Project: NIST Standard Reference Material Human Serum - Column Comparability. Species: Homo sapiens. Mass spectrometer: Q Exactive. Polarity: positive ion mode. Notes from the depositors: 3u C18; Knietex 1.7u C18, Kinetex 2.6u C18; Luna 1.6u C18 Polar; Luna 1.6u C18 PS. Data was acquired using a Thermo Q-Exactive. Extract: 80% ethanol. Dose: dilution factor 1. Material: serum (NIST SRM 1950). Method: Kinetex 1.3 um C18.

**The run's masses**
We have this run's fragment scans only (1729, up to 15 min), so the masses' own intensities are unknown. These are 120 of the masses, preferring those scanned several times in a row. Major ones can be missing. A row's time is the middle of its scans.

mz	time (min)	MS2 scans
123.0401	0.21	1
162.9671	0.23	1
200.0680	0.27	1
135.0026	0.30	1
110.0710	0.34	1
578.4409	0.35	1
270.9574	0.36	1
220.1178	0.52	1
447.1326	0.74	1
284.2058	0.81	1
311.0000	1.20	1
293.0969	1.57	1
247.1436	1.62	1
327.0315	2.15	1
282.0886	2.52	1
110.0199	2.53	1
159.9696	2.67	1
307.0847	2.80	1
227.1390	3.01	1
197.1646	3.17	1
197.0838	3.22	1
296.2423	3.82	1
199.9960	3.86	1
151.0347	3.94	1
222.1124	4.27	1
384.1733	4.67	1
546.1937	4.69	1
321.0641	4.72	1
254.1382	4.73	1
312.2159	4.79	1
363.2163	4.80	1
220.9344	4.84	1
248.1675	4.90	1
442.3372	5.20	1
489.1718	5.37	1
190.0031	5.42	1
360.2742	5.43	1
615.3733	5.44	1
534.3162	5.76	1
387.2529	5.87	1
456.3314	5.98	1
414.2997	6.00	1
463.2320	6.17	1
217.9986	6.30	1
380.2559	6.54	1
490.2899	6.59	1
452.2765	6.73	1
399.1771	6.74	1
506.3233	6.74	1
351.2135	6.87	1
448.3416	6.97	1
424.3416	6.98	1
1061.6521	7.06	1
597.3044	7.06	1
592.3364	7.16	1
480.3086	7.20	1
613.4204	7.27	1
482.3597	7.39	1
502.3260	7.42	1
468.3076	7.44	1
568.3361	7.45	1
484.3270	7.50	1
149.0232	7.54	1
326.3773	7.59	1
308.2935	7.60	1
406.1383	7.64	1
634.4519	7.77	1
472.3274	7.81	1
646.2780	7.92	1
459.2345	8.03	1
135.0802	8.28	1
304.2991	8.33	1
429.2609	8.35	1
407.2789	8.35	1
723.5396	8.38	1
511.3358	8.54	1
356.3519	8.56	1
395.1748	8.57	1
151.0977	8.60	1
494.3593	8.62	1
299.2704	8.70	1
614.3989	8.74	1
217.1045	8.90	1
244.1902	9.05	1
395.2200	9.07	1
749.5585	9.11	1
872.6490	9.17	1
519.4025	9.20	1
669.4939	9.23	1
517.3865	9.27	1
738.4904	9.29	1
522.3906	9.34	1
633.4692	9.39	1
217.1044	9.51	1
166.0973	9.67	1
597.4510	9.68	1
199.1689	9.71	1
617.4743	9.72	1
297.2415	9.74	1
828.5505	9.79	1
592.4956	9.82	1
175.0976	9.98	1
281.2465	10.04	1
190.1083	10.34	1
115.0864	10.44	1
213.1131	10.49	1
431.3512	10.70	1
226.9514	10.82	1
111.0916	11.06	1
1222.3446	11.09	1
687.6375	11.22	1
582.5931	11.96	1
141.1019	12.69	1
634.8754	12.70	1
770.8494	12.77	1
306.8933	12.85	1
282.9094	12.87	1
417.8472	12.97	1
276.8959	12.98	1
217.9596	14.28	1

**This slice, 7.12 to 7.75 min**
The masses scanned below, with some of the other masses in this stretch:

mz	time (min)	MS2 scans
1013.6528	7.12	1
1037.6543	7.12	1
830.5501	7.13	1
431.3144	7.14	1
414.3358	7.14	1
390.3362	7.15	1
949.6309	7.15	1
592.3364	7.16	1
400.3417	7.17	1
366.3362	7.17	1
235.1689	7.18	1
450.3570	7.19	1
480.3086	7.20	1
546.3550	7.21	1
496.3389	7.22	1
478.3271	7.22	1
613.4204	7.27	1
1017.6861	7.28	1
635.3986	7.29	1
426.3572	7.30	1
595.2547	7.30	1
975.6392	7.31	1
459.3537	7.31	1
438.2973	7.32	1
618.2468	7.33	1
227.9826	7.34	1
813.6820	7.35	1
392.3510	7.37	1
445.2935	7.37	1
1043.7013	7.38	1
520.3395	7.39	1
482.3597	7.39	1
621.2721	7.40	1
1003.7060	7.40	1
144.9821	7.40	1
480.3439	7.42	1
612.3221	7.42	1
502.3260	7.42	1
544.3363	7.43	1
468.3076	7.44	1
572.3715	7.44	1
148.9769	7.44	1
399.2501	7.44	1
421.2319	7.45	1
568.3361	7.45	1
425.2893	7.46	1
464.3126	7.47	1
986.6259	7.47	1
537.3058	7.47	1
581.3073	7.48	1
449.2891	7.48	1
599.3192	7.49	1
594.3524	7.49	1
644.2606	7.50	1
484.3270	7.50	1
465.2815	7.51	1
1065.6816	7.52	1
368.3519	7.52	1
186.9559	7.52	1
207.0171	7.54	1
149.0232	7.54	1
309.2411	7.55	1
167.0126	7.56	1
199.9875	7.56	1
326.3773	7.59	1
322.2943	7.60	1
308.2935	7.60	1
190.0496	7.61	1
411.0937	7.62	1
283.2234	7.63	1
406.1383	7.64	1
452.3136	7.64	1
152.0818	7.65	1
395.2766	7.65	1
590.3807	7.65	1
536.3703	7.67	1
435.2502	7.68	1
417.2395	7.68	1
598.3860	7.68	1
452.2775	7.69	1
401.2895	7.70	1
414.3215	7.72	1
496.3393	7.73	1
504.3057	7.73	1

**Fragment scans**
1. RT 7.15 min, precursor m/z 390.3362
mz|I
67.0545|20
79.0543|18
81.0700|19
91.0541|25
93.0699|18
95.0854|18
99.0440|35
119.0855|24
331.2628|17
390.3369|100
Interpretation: A weak lead: FA 20:4 ester of choline, C25H44NO2, [M]+.
Peaks:
  m/z 67.0545 C5H7+
  m/z 79.0543 C6H7+
  m/z 81.0700 C6H9+
  m/z 91.0541 C7H7+
  m/z 93.0699 C7H9+
  m/z 95.0854 C7H11+
  m/z 99.0440 C5H7O2+
  m/z 119.0855 C9H11+
  m/z 331.2628 C22H35O2+
  m/z 390.3369 precursor

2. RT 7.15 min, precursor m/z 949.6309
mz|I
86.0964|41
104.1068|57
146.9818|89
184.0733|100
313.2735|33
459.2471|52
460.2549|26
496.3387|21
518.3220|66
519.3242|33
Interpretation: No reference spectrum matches. Formula: undetermined. Low-mass fragments fit 104.1068 C5H14NO+, 86.0964 C5H12N+.

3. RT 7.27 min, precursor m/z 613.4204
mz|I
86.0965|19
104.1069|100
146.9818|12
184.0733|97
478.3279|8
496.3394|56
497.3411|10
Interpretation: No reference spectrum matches. Formula: undetermined. Low-mass fragments fit 104.1069 C5H14NO+, 86.0965 C5H12N+.

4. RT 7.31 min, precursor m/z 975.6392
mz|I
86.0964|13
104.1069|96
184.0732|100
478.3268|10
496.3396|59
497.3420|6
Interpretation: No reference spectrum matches. Formula: undetermined. Low-mass fragments fit 104.1069 C5H14NO+, 86.0964 C5H12N+.

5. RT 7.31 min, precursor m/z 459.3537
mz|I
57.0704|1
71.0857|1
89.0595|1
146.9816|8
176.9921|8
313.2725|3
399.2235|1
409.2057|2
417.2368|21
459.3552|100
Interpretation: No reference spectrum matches. Formula: undetermined. Low-mass fragments fit 89.0595 C4H9O2+, 71.0857 C5H11+, 57.0704 C4H9+.

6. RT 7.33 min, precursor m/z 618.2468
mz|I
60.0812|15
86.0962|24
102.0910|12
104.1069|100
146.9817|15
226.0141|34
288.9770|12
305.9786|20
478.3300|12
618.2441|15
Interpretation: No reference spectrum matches. Tentative formulas, best first: C24H41N3NaO14+, score 0.18. Low-mass fragments fit 104.1069 C5H14NO+, 86.0962 C5H12N+, 60.0812 C3H10N+.

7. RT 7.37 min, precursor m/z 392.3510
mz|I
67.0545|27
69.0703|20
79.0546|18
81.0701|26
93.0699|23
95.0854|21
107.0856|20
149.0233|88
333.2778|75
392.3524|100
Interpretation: Likely formula C25H46NO2 ([M]+, ion C25H46NO2+).
Peaks:
  m/z 67.0545 C5H7+
  m/z 69.0703 C5H9+
  m/z 79.0546 C6H7+
  m/z 81.0701 C6H9+
  m/z 93.0699 C7H9+
  m/z 95.0854 C7H11+
  m/z 107.0856 C8H11+
  m/z 333.2778 C22H37O2+
  m/z 392.3524 precursor

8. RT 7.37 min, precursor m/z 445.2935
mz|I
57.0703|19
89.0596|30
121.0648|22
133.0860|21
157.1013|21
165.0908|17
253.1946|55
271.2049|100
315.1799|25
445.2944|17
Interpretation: Tentative composition C27H41O5+. Class: Steroids and steroid derivatives.
Peaks:
  m/z 57.0703 C4H9+
  m/z 121.0648 C8H9O+
  m/z 157.1013 C12H13+
  m/z 165.0908 C10H13O2+
  m/z 253.1946 C19H25+
  m/z 271.2049 C19H27O+
  m/z 445.2944 precursor

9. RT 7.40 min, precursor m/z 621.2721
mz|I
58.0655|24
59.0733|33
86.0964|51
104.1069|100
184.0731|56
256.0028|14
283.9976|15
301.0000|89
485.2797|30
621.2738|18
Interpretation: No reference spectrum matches. Formula: undetermined. Low-mass fragments fit 104.1069 C5H14NO+, 86.0964 C5H12N+, 58.0655 C3H8N+.

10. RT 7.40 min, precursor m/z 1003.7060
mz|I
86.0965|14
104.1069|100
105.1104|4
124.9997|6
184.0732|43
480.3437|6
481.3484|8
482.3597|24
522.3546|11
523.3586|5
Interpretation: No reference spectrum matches. Formula: undetermined. Low-mass fragments fit 104.1069 C5H14NO+, 86.0965 C5H12N+.

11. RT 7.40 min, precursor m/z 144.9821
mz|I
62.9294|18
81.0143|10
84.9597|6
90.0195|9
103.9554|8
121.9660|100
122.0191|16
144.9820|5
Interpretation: Likely inorganic or metal-containing ion.

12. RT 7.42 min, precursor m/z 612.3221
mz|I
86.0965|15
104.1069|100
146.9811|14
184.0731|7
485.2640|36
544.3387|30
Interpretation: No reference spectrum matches. Formula: undetermined. Low-mass fragments fit 104.1069 C5H14NO+, 86.0965 C5H12N+.

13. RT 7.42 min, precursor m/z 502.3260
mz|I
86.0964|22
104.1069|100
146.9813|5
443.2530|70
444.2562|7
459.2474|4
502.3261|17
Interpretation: Likely formula C24H50NO6P ([M+Na]+, ion C24H50NNaO6P+). Class: Glycerophospholipids.
Peaks:
  m/z 86.0964 C5H12N+
  m/z 104.1069 C5H14NO+
  m/z 146.9813 C2H5NaO4P+
  m/z 443.2530 C21H41NaO6P+
  m/z 502.3261 precursor

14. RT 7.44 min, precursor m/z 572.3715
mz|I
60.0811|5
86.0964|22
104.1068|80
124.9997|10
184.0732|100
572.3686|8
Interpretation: Fragments are those of a lysophosphatidylcholine. Mass fits LPC 22:4, C30H54NO7P, as [M+H]+. The chain is known only by its carbons and double bonds.
Peaks:
  m/z 60.0811 C3H10N+
  m/z 86.0964 C5H12N+
  m/z 104.1068 C5H14NO+
  m/z 124.9997 C2H6O4P+
  m/z 184.0732 C5H15NO4P+
  m/z 572.3686 precursor

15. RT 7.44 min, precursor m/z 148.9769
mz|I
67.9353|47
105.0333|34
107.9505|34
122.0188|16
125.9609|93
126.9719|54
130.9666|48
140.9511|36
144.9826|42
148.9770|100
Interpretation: Likely inorganic or metal-containing ion.

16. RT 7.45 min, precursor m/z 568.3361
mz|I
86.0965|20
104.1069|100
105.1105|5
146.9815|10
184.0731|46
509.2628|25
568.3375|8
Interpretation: Likely formula C28H52NO7P ([M+Na]+, ion C28H52NNaO7P+). Class: Glycerophospholipids.
Peaks:
  m/z 86.0965 C5H12N+
  m/z 104.1069 C5H14NO+
  m/z 146.9815 C2H5NaO4P+
  m/z 509.2628 C25H43NaO7P+
  m/z 568.3375 precursor

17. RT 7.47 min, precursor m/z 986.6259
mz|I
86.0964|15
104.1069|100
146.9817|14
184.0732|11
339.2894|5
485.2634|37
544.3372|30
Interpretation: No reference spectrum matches. Formula: undetermined. Low-mass fragments fit 104.1069 C5H14NO+, 86.0964 C5H12N+.

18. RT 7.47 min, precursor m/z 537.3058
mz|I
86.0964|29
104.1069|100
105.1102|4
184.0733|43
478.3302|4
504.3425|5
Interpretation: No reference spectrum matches. Formula: undetermined. Low-mass fragments fit 104.1069 C5H14NO+, 86.0964 C5H12N+.

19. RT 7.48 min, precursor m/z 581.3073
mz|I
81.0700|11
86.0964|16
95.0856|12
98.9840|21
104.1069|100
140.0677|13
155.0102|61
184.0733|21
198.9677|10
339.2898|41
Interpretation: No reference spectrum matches. Formula: undetermined. Low-mass fragments fit 104.1069 C5H14NO+, 95.0856 C7H11+, 86.0964 C5H12N+, 81.0700 C6H9+.

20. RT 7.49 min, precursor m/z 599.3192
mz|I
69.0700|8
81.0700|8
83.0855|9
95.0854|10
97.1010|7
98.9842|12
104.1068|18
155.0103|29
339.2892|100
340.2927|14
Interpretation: Lipid LPI 18:1 (C27H51O12P, [M+H]+); chains and positions are not fixed.
Peaks:
  m/z 69.0700 C5H9+
  m/z 81.0700 C6H9+
  m/z 83.0855 C6H11+
  m/z 95.0854 C7H11+
  m/z 97.1010 C7H13+
  m/z 98.9842 H4O4P+
  m/z 155.0103 C3H8O5P+
  m/z 339.2892 C21H39O3+

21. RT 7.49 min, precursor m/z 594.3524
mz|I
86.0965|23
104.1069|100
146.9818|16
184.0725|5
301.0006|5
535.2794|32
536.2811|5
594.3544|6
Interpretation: Elutes with scan 14, and the two masses fit one molecule, C30H54NO7P, as [M+H]+ there and [M+Na]+ here. A weak lead: LPC 22:4, C30H54NO7P, [M+Na]+.
Peaks:
  m/z 86.0965 C5H12N+
  m/z 104.1069 C5H14NO+
  m/z 146.9818 C2H5NaO4P+
  m/z 535.2794 C27H45NaO7P+
  m/z 594.3544 precursor

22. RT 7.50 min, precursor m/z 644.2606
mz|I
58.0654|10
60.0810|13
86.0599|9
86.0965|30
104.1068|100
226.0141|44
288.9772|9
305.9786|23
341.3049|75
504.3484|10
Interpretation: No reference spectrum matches. Formula: undetermined. Low-mass fragments fit 104.1068 C5H14NO+, 86.0965 C5H12N+, 86.0599 C4H8NO+, 60.0810 C3H10N+, 58.0654 C3H8N+.

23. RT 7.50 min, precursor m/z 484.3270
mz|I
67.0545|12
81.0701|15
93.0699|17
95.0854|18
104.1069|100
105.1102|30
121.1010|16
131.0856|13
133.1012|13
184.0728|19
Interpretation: Tentative composition C26H46NO7+.
Peaks:
  m/z 67.0545 C5H7+
  m/z 81.0701 C6H9+
  m/z 93.0699 C7H9+
  m/z 95.0854 C7H11+
  m/z 121.1010 C9H13+
  m/z 131.0856 C10H11+
  m/z 133.1012 C10H13+

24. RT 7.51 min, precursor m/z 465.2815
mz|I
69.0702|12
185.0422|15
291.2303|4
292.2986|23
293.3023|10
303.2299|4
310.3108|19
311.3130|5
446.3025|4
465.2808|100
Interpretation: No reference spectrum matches. Formula: undetermined. Losses from the precursor: C6H10O5 to 303.2299. Low-mass fragments fit 69.0702 C5H9+.

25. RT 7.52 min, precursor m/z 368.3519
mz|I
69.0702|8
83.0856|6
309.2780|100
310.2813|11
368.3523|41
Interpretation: A weak lead: FA 18:1 ester of choline, C23H46NO2, [M]+.
Peaks:
  m/z 69.0702 C5H9+
  m/z 83.0856 C6H11+
  m/z 309.2780 C20H37O2+
  m/z 368.3523 precursor

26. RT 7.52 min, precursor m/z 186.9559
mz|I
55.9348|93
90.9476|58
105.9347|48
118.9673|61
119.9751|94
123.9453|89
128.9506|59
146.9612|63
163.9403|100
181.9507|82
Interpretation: Likely inorganic or metal-containing ion.

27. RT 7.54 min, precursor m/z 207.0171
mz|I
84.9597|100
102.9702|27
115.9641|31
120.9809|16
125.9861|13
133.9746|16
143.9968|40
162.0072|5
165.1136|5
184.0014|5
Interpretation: Likely inorganic or metal-containing ion.

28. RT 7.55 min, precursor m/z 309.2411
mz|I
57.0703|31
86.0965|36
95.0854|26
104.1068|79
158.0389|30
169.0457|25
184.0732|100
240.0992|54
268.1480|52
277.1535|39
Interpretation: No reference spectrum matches. Formula: undetermined. Low-mass fragments fit 104.1068 C5H14NO+, 95.0854 C7H11+, 86.0965 C5H12N+, 57.0703 C4H9+.

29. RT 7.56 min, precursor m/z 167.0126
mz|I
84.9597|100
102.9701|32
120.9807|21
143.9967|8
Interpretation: Likely inorganic or metal-containing ion.

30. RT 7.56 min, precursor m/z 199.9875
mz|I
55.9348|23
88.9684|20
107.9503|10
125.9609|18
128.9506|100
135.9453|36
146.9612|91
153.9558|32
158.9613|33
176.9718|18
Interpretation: Likely inorganic or metal-containing ion.

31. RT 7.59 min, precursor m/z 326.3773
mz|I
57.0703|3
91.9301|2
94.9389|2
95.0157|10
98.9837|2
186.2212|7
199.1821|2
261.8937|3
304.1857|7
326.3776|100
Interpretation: The ion is C22H48N+.

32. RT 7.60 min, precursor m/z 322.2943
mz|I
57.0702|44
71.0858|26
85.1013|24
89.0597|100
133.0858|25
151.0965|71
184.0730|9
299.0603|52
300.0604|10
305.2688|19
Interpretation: [M+NH4]+ of C17H36O4; probably 2-[2-(2-undecoxyethoxy)ethoxy]ethanol, CCCCCCCCCCCOCCOCCOCCO or a near isomer. Class: Organooxygen compounds.
Peaks:
  m/z 57.0702 C4H9+
  m/z 71.0858 C5H11+
  m/z 85.1013 C6H13+
  m/z 151.0965 C6H15O4+
  m/z 305.2688 C17H37O4+

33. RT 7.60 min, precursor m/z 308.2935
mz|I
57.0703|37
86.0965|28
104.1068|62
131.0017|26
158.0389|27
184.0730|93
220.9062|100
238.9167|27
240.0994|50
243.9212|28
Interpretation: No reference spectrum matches. Formula: undetermined. Low-mass fragments fit 104.1068 C5H14NO+, 86.0965 C5H12N+, 57.0703 C4H9+.

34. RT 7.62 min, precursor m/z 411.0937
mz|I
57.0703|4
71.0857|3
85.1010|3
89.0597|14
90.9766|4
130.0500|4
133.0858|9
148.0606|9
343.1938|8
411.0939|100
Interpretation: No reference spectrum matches. Tentative formulas, best first: C17H20N2O8P+, score 0.14. Low-mass fragments fit 133.0858 C6H13O3+, 130.0500 C5H8NO3+, 89.0597 C4H9O2+, 85.1010 C6H13+, 71.0857 C5H11+, 57.0703 C4H9+.

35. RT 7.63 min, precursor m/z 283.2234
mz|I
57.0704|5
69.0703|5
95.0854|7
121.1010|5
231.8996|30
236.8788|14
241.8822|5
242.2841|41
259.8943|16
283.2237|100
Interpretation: Tentative composition C15H32NaO3+. This ion alone may not settle the call. Much of the strong signal is not assigned to this ion.

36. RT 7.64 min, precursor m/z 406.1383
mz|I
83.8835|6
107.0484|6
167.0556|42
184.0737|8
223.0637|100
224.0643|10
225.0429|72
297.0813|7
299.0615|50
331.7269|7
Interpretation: Likely siloxane background ion.

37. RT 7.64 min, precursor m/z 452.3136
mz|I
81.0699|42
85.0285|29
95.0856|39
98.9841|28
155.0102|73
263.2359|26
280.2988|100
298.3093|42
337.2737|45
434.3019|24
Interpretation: Likely formula C22H46NO6P ([M+H]+, ion C22H47NO6P+). Class: Glycerophospholipids.
Peaks:
  m/z 81.0699 C6H9+
  m/z 85.0285 C4H5O2+
  m/z 95.0856 C7H11+
  m/z 98.9841 H4O4P+
  m/z 155.0102 C3H8O5P+
  m/z 280.2988 C19H38N+
  m/z 298.3093 C19H40NO+
  m/z 337.2737 C21H37O3+
  m/z 434.3019 C22H45NO5P+

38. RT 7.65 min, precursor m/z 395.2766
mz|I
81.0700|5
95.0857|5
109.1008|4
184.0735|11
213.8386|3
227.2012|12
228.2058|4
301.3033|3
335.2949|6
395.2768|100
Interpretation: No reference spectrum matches. Formula: undetermined. Low-mass fragments fit 109.1008 C8H13+, 95.0857 C7H11+, 81.0700 C6H9+.

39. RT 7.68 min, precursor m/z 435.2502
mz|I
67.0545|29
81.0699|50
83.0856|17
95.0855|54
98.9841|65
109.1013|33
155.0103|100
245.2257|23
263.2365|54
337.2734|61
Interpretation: A weak lead: LPA 18:2, C21H39O7P, [M+H]+.
Peaks:
  m/z 67.0545 C5H7+
  m/z 81.0699 C6H9+
  m/z 83.0856 C6H11+
  m/z 95.0855 C7H11+
  m/z 98.9841 H4O4P+
  m/z 109.1013 C8H13+
  m/z 155.0103 C3H8O5P+
  m/z 245.2257 C18H29+
  m/z 263.2365 C18H31O+
  m/z 337.2734 C21H37O3+

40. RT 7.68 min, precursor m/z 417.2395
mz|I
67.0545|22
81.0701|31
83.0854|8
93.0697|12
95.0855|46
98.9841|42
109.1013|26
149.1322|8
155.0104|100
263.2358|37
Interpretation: Elutes with scan 39, and together they fit one molecule, C21H39O7P, as [M+H]+ there and [M+H-H2O]+ here. So this ion is probably C21H38O6P+.
Ranked candidates for C21H37O6P [M+H]+:
  CPA(18:2(9Z,12Z)/0:0), CCCCCC=CCC=CCCCCCCCC(=O)OCC1COP(=O)(O)O1: 0.43
  none of these: 0.57
Peaks:
  m/z 67.0545 C5H7+
  m/z 81.0701 C6H9+
  m/z 83.0854 C6H11+
  m/z 93.0697 C7H9+
  m/z 95.0855 C7H11+
  m/z 98.9841 H4O4P+
  m/z 109.1013 C8H13+
  m/z 149.1322 C11H17+
  m/z 155.0104 C3H8O5P+
  m/z 263.2358 C18H31O+

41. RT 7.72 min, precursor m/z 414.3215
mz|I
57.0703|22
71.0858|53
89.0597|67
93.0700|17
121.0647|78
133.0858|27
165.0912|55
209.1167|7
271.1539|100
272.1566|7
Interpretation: [M+NH4]+ of C23H40O5; a weak lead is nonoxynol 4, CCCCCCCCCc1ccc(OCCOCCOCCOCCO)cc1 or something close to it.
Peaks:
  m/z 57.0703 C4H9+
  m/z 71.0858 C5H11+
  m/z 93.0700 C7H9+
  m/z 121.0647 C8H9O+
  m/z 165.0912 C10H13O2+
  m/z 209.1167 C12H17O3+
  m/z 271.1539 C14H23O5+

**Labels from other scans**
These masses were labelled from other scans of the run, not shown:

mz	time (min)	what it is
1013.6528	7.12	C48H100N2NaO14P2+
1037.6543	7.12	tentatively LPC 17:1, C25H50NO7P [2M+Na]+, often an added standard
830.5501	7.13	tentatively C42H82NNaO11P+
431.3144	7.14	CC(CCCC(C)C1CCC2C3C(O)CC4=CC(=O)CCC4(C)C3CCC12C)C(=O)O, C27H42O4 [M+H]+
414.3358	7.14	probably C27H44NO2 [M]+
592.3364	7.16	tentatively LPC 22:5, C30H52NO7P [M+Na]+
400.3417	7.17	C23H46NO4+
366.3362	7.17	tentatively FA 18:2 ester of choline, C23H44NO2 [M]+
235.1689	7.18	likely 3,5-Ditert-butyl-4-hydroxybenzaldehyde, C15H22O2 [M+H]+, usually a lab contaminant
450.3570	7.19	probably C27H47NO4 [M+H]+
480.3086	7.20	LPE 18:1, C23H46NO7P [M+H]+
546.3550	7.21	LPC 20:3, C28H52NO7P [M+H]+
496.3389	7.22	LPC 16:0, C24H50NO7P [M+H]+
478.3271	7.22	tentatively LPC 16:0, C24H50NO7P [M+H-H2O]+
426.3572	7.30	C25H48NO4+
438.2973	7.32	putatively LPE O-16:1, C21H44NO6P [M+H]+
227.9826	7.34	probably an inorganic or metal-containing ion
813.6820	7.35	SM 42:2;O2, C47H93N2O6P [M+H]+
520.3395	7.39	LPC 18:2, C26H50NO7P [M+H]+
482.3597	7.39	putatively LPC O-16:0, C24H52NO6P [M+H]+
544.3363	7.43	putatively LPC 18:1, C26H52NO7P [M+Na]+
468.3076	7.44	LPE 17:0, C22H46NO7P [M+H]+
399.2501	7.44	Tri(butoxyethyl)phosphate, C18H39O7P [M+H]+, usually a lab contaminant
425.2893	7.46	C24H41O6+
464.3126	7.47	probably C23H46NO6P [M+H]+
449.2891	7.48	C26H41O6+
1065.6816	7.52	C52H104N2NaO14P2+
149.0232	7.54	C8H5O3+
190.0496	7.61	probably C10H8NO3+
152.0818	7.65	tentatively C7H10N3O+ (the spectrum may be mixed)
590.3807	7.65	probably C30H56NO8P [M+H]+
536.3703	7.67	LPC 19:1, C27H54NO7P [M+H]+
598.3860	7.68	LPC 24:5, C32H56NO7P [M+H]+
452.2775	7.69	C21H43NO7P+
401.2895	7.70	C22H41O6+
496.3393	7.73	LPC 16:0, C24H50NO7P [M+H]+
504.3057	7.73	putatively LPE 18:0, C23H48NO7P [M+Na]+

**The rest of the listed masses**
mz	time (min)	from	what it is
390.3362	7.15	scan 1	tentatively FA 20:4 ester of choline, C25H44NO2 [M]+
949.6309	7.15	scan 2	unassigned
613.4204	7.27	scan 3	unassigned
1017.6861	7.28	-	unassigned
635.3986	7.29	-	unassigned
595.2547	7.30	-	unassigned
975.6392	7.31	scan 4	unassigned
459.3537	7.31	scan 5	unassigned
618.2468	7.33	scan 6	unassigned
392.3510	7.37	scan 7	probably C25H46NO2 [M]+
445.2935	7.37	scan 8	tentatively C27H41O5+
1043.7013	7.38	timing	probably [2M+H]+ of the molecule that gives 544.3363 (putatively LPC 18:1)
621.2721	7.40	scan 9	unassigned
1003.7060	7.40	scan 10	unassigned
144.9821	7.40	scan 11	probably an inorganic or metal-containing ion
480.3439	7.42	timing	probably [M+H]+ of the molecule that gives 502.3260 (C24H50NO6P)
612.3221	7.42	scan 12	unassigned
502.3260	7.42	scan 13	probably C24H50NO6P [M+Na]+
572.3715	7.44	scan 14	LPC 22:4, C30H54NO7P [M+H]+
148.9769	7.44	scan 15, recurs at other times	probably an inorganic or metal-containing ion (perhaps background, or a peak's tail)
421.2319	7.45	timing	probably [M+Na]+ of the molecule that gives 399.2501 (Tri(butoxyethyl)phosphate), usually a lab contaminant
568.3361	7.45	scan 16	probably C28H52NO7P [M+Na]+
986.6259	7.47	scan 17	unassigned
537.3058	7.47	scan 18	unassigned
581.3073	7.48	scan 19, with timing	probably [M+H-H2O]+ of the molecule that gives 599.3192 (LPI 18:1)
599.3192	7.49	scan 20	LPI 18:1, C27H51O12P [M+H]+
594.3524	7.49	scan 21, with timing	probably [M+Na]+ of the molecule that gives 572.3715 (LPC 22:4)
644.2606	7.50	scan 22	unassigned
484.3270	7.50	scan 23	tentatively C26H46NO7+
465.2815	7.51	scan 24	unassigned
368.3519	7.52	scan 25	tentatively FA 18:1 ester of choline, C23H46NO2 [M]+
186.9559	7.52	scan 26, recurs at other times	probably an inorganic or metal-containing ion (perhaps background, or a peak's tail)
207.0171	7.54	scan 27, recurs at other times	probably an inorganic or metal-containing ion (perhaps background, or a peak's tail)
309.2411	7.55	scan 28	unassigned
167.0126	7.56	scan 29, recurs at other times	probably an inorganic or metal-containing ion (perhaps background, or a peak's tail)
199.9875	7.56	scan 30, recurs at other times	probably an inorganic or metal-containing ion (perhaps background, or a peak's tail)
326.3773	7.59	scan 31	probably C22H48N+
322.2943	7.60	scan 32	likely 2-[2-(2-undecoxyethoxy)ethoxy]ethanol or an isomer, C17H36O4 [M+NH4]+, usually a lab contaminant
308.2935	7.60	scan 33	unassigned
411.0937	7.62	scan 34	unassigned
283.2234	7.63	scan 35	tentatively C15H32NaO3+ (the spectrum may be mixed)
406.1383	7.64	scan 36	probably a siloxane background ion
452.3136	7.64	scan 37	probably C22H46NO6P [M+H]+
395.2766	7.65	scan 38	unassigned
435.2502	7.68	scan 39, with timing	tentatively LPA 18:2, C21H39O7P [M+H]+, though it may just be [M+K]+ of the molecule that gives 414.3215 (tentatively nonoxynol 4 or an isomer), usually a lab contaminant
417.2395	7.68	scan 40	tentatively C21H38O6P+
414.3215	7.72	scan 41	tentatively nonoxynol 4 or an isomer, C23H40O5 [M+NH4]+, usually a lab contaminant

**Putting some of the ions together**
- At 7.42 min, 2 masses probably come from one molecule, C24H50NO6P: 502.3260 [M+Na]+ and 480.3439 [M+H]+.
- At 7.43 min, 2 masses probably come from one molecule, putatively LPC 18:1 (C26H52NO7P): 544.3363 [M+Na]+ and 1043.7013 [2M+H]+.
- At 7.44 min, 2 masses probably come from one molecule, LPC 22:4 (C30H54NO7P): 572.3715 [M+H]+ and 594.3524 [M+Na]+.
- At 7.44 min, 2 masses probably come from one molecule, Tri(butoxyethyl)phosphate (C18H39O7P), usually a lab contaminant: 399.2501 [M+H]+ and 421.2319 [M+Na]+.
- At 7.49 min, 2 masses probably come from one molecule, LPI 18:1 (C27H51O12P): 599.3192 [M+H]+ and 581.3073 [M+H-H2O]+.